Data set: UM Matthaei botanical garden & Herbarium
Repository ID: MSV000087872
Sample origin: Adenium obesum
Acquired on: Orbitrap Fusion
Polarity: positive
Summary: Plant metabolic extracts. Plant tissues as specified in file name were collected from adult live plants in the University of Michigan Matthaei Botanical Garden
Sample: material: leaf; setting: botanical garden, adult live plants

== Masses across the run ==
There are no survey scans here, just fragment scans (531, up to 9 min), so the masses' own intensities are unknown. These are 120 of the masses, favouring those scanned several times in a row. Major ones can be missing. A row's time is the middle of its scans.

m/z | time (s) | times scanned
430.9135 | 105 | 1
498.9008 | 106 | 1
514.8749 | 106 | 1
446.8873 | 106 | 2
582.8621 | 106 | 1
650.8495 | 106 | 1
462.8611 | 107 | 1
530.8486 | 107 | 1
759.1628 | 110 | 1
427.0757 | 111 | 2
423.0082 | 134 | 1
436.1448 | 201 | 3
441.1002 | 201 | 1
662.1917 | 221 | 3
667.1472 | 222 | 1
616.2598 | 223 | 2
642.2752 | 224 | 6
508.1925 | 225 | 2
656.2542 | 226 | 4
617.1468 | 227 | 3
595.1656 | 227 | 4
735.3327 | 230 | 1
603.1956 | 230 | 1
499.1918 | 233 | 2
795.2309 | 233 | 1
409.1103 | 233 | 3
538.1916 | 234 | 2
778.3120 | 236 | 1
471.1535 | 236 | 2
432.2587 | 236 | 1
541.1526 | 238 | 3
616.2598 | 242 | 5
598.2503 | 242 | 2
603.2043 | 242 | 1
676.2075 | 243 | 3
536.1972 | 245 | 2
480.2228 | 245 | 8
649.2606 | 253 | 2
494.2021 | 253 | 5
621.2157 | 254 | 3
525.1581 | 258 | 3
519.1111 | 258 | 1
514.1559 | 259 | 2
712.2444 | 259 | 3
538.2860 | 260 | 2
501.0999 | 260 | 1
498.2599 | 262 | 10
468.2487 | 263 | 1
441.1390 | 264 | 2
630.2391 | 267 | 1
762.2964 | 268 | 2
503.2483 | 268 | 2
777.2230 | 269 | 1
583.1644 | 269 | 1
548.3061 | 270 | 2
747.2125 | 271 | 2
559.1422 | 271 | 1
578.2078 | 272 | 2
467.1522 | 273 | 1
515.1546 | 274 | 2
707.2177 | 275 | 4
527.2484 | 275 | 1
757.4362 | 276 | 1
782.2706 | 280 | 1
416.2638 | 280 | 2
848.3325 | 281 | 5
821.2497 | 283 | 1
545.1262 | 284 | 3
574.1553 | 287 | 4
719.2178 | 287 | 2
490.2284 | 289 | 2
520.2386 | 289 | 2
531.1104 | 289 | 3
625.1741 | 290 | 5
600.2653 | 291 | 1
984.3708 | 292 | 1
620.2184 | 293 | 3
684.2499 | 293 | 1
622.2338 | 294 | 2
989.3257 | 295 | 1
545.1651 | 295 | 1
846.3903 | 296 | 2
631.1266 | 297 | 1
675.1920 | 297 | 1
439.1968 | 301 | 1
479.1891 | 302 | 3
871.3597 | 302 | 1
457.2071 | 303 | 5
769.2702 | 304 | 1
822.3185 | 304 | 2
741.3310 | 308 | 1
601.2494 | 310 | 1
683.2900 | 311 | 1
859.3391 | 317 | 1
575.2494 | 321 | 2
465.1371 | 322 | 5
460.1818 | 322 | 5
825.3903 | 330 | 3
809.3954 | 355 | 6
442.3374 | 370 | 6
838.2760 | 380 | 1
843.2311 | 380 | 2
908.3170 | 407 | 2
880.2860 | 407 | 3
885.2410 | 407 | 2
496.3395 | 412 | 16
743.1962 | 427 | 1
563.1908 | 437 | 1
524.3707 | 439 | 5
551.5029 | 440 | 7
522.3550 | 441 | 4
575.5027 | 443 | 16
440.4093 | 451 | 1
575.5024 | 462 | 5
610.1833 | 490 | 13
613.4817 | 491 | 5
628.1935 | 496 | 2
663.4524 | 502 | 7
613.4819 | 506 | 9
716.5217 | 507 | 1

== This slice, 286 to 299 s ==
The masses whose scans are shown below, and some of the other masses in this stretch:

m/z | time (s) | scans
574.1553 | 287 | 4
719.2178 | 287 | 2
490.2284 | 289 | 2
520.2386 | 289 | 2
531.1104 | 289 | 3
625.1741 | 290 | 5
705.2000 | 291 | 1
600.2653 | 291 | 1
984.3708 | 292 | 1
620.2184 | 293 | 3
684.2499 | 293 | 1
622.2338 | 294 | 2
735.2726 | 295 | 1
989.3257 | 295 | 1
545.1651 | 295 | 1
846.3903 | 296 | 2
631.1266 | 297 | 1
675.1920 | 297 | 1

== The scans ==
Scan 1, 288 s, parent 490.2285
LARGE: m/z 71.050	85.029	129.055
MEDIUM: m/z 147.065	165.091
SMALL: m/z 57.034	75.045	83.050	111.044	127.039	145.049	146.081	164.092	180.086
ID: [M+NH4]+ of C22H32O11; a weak lead is Eugenol rutinoside, C=CCc1ccc(OC2OC(COC3OC(C)C(O)C(O)C3O)C(O)C(O)C2O)c(OC)c1 or something close to it.
Ranked candidates for C22H32O11 [M+NH4]+:
  Eugenol rutinoside, C=CCc1ccc(OC2OC(COC3OC(C)C(O)C(O)C3O)C(O)C(O)C2O)c(OC)c1 35%
  other 65%

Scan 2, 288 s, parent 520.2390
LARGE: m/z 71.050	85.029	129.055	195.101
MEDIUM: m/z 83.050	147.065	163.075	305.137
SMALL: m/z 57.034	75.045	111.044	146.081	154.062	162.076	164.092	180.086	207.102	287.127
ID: Fragment formulas: 195.101 C11H15O3+, 129.055 C6H9O3+, 85.029 C4H5O2+. [M+NH4]+ of C23H34O12; a weak lead is C=CCc1cc(OC)c(OC2OC(COC3OC(C)C(O)C(O)C3O)C(O)C(O)C2O)c(OC)c1 or something close to it.
Ranked candidates for C23H34O12 [M+NH4]+:
  C=CCc1cc(OC)c(OC2OC(COC3OC(C)C(O)C(O)C3O)C(O)C(O)C2O)c(OC)c1 38%
  other 62%

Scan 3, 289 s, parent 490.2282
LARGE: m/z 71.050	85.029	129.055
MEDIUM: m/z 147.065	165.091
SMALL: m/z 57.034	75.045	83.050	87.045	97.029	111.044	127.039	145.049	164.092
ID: Assigned ions: 129.055 C6H9O3+, 85.029 C4H5O2+. [M+NH4]+ of C22H32O11; a weak lead is Eugenol rutinoside, C=CCc1ccc(OC2OC(COC3OC(C)C(O)C(O)C3O)C(O)C(O)C2O)c(OC)c1 or something close to it.
Ranked candidates for C22H32O11 [M+NH4]+:
  Eugenol rutinoside, C=CCc1ccc(OC2OC(COC3OC(C)C(O)C(O)C3O)C(O)C(O)C2O)c(OC)c1 35%
  other 65%

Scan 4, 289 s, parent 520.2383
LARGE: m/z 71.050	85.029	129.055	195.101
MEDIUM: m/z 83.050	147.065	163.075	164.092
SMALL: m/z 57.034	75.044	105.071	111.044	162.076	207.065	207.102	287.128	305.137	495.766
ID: Fragment formulas: 195.101 C11H15O3+, 85.029 C4H5O2+. [M+NH4]+ of C23H34O12; a weak lead is C=CCc1cc(OC)c(OC2OC(COC3OC(C)C(O)C(O)C3O)C(O)C(O)C2O)c(OC)c1 or something close to it. Class: Organooxygen compounds.
Ranked candidates for C23H34O12 [M+NH4]+:
  C=CCc1cc(OC)c(OC2OC(COC3OC(C)C(O)C(O)C3O)C(O)C(O)C2O)c(OC)c1 38%
  other 62%

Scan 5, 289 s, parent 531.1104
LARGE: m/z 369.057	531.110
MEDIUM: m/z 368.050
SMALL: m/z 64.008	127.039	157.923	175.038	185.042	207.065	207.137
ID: Assigned product ions: 369.057 C17H14NaO8+, 207.065 C11H11O4+, 185.042 C6H10NaO5+. Likely Syringetin-3-O-glucoside, COc1cc(-c2oc3cc(O)cc(O)c3c(=O)c2OC2OC(CO)C(O)C(O)C2O)cc(OC)c1O or a close isomer (C23H24O13, [M+Na]+).
Ranked candidates for C23H24O13 [M+Na]+:
  Syringetin-3-O-glucoside, COc1cc(-c2oc3cc(O)cc(O)c3c(=O)c2OC2OC(CO)C(O)C(O)C2O)cc(OC)c1O 7%
  eupatolitin 3-glucoside, COc1cc2oc(-c3ccc(O)c(O)c3)c(OC3OC(CO)C(O)C(O)C3O)c(=O)c2c(O)c1OC 4%
  other 89%

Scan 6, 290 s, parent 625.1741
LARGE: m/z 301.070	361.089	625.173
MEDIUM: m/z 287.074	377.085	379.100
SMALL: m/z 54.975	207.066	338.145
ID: Ion C26H34NaO16+, likely [M+Na]+ of C26H34O16; structure open. Class: Cinnamic acids and derivatives. This scan alone may not settle the call.

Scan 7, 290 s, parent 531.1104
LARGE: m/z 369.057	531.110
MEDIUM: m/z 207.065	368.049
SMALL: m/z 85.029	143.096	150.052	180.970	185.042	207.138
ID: Fragments: 369.057 C17H14NaO8+, 207.065 C11H11O4+. Likely Syringetin-3-O-glucoside, COc1cc(-c2oc3cc(O)cc(O)c3c(=O)c2OC2OC(CO)C(O)C(O)C2O)cc(OC)c1O or a close isomer (C23H24O13, [M+Na]+).
Ranked candidates for C23H24O13 [M+Na]+:
  Syringetin-3-O-glucoside, COc1cc(-c2oc3cc(O)cc(O)c3c(=O)c2OC2OC(CO)C(O)C(O)C2O)cc(OC)c1O 7%
  eupatolitin 3-glucoside, COc1cc2oc(-c3ccc(O)c(O)c3)c(OC3OC(CO)C(O)C(O)C3O)c(=O)c2c(O)c1OC 4%
  other 89%

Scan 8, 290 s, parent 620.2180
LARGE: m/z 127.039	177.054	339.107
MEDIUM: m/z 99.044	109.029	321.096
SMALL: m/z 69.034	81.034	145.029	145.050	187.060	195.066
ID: Appears at about the same time as scan 6, and the two masses fit one molecule, C26H34O16, as [M+Na]+ there and [M+NH4]+ here. That would make the ion C26H38NO16+.

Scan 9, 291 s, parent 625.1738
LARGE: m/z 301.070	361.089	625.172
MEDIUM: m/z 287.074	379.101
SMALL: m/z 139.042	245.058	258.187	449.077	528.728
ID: Ion C26H34NaO16+, likely [M+Na]+ of C26H34O16; structure open. Class: Cinnamic acids and derivatives. This scan alone may not settle the call.

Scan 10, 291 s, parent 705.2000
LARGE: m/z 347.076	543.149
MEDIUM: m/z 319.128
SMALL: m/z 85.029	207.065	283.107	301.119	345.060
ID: Fragment formulas: 543.149 C27H27O12+, 347.076 C17H15O8+, 207.065 C11H11O4+. Ion C33H37O17+, likely [M+H]+ of C33H36O17; structure open.

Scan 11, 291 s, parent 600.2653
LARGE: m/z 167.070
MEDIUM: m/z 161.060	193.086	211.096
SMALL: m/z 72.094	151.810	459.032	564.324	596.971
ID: Peaks explained: 211.096 C11H15O4+, 193.086 C11H13O3+, 167.070 C9H11O3+, 161.060 C10H9O2+. Ion C28H42NO13+, likely [M+NH4]+ of C28H38O13; structure open.
Ranked candidates for C28H38O13 [M+NH4]+:
  COc1cc(C=CCO)cc(OC)c1OC(CO)Cc1cc(OC)c(OC2OC(CO)C(O)C(O)C2O)c(OC)c1 (in silico) 7%
  COc1cc(CC(COC2OC(CO)C(O)C(O)C2O)Oc2c(OC)cc(C=CCO)cc2OC)cc(OC)c1O (in silico) 4%
  other 89%

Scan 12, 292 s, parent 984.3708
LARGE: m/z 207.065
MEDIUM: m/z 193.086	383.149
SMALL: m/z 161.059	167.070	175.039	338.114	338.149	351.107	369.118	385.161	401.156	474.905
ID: Assigned ions: 383.149 C22H23O6+, 207.065 C11H11O4+, 193.086 C11H13O3+, 167.070 C9H11O3+. Ion formula probably C45H62NO23+.

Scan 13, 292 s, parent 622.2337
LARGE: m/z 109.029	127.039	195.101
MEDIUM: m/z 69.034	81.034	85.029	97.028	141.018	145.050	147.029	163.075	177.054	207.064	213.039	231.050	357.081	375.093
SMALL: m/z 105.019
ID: Peaks explained: 127.039 C6H7O3+, 109.029 C6H5O2+. Ion C26H40NO16+, likely [M+NH4]+ of C26H36O16; structure open.

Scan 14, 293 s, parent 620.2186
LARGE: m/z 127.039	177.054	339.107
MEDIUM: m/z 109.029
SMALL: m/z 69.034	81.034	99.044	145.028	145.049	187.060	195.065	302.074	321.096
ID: Comes out with scan 6, and together they fit one molecule, C26H34O16, as [M+Na]+ there and [M+NH4]+ here. The ion is then C26H38NO16+.

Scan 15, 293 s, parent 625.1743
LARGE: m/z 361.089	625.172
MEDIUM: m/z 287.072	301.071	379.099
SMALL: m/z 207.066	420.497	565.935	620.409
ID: Ion C26H34NaO16+, likely [M+Na]+ of C26H34O16; structure open. This scan alone may not settle the call.

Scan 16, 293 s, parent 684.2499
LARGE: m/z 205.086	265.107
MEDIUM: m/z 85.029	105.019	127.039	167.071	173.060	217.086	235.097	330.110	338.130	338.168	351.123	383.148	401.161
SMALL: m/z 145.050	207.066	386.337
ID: Fragments: 265.107 C14H17O5+, 217.086 C13H13O3+, 205.086 C12H13O3+, 127.039 C6H7O3+. Ion C31H42NO16+, likely [M+NH4]+ of C31H38O16; structure open. Class: Lignan glycosides.
Ranked candidates for C31H38O16 [M+NH4]+:
  COc1cc(C2OCC3C(c4cc(OC)c(OC5OC(COC(=O)CC(=O)O)C(O)C(O)C5O)c(OC)c4)OCC23)cc(OC)c1O (in silico) 22%
  other 78%

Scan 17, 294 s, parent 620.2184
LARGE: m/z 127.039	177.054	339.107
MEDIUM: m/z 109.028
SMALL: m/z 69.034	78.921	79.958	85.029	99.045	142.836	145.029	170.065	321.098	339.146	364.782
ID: Elutes with scan 6, and the two masses fit one molecule, C26H34O16, as [M+Na]+ there and [M+NH4]+ here. That would make the ion C26H38NO16+.

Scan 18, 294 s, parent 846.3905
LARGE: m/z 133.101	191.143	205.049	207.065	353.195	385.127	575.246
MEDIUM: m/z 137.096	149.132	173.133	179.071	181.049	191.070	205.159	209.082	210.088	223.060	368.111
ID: Ion formula probably C44H56N5O12+. Another ion of the same compound would help confirm this.

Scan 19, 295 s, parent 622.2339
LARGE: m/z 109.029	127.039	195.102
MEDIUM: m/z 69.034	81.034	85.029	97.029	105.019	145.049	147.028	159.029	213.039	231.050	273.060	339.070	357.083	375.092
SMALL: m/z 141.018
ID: Assigned ions: 375.092 C15H19O11+, 357.083 C15H17O10+, 195.102 C11H15O3+, 145.049 C6H9O4+, 127.039 C6H7O3+, 109.029 C6H5O2+. Ion C26H40NO16+, likely [M+NH4]+ of C26H36O16; structure open. Class: Organooxygen compounds.

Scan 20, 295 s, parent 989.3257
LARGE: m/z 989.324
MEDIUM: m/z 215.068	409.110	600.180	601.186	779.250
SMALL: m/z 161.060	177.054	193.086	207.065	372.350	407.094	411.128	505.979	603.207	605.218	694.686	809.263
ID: Ion formula probably C45H58NaO23+. Another ion of the same compound would help confirm this.

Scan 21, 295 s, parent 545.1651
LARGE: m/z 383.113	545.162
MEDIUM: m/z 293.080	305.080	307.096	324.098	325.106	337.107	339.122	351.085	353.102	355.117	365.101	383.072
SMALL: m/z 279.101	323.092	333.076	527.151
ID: Assigned product ions: 383.113 C21H19O7+, 337.107 C20H17O5+, 293.080 C18H13O4+. Ion formula probably C27H29O12+.

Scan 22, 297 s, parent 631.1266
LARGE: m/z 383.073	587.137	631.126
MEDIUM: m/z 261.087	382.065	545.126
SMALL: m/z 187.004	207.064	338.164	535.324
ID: Assigned ions: 587.137 C26H28NaO14+, 383.073 C18H16NaO8+. Ion C27H28NaO16+, likely [M+Na]+ of C27H28O16; structure open.
Ranked candidates for C27H28O16 [M+Na]+:
  COc1cc(-c2oc3cc(OC)c(OC)c(O)c3c(=O)c2OC2OC(COC(=O)CC(=O)O)C(O)C(O)C2O)ccc1O (in silico) 7%
  COc1cc(-c2oc3cc(O)cc(O)c3c(=O)c2OC2OC(COC(=O)CC(=O)O)C(O)C(O)C2O)cc(OC)c1OC (in silico) 3%
  other 90%

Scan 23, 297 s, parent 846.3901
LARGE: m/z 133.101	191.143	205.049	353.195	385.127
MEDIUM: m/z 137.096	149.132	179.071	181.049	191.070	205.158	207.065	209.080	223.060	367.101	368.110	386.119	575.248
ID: Ion formula probably C44H56N5O12+. Another ion of the same compound would help confirm this.

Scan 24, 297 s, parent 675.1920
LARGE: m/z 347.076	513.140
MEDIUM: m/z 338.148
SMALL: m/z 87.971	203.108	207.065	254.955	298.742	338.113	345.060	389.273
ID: Ion formula probably C30H36NaO16+. This scan alone may not settle the call.

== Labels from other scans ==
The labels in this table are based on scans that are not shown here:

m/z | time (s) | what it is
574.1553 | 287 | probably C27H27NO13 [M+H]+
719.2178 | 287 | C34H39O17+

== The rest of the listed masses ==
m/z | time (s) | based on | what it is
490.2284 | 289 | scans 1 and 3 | tentatively Eugenol rutinoside or an isomer, C22H32O11 [M+NH4]+
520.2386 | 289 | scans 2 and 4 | tentatively C=CCc1cc(OC)c(OC2OC(COC3OC(C)C(O)C(O)C3O)C(O)C(O)C2O)c(OC)c1 or an isomer, C23H34O12 [M+NH4]+
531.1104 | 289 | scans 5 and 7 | likely Syringetin-3-O-glucoside or an isomer, C23H24O13 [M+Na]+
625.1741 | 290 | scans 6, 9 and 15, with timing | probably [M+Na]+ of the molecule that gives 620.2184 (C26H34O16)
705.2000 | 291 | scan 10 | probably C33H36O17 [M+H]+
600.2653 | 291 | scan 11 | probably C28H38O13 [M+NH4]+
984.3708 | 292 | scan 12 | tentatively C45H62NO23+
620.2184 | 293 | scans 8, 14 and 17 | probably C26H34O16 [M+NH4]+
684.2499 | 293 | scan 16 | probably C31H38O16 [M+NH4]+
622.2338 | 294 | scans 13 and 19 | probably C26H36O16 [M+NH4]+
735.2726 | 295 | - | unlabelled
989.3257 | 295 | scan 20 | tentatively C45H58NaO23+
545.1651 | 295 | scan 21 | tentatively C27H29O12+
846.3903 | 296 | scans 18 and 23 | tentatively C44H56N5O12+
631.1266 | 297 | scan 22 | probably C27H28O16 [M+Na]+
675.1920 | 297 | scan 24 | tentatively C30H36NaO16+

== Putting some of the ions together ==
- At 293 s, 2 masses probably come from one molecule, C26H34O16: 620.2184 [M+NH4]+ and 625.1741 [M+Na]+.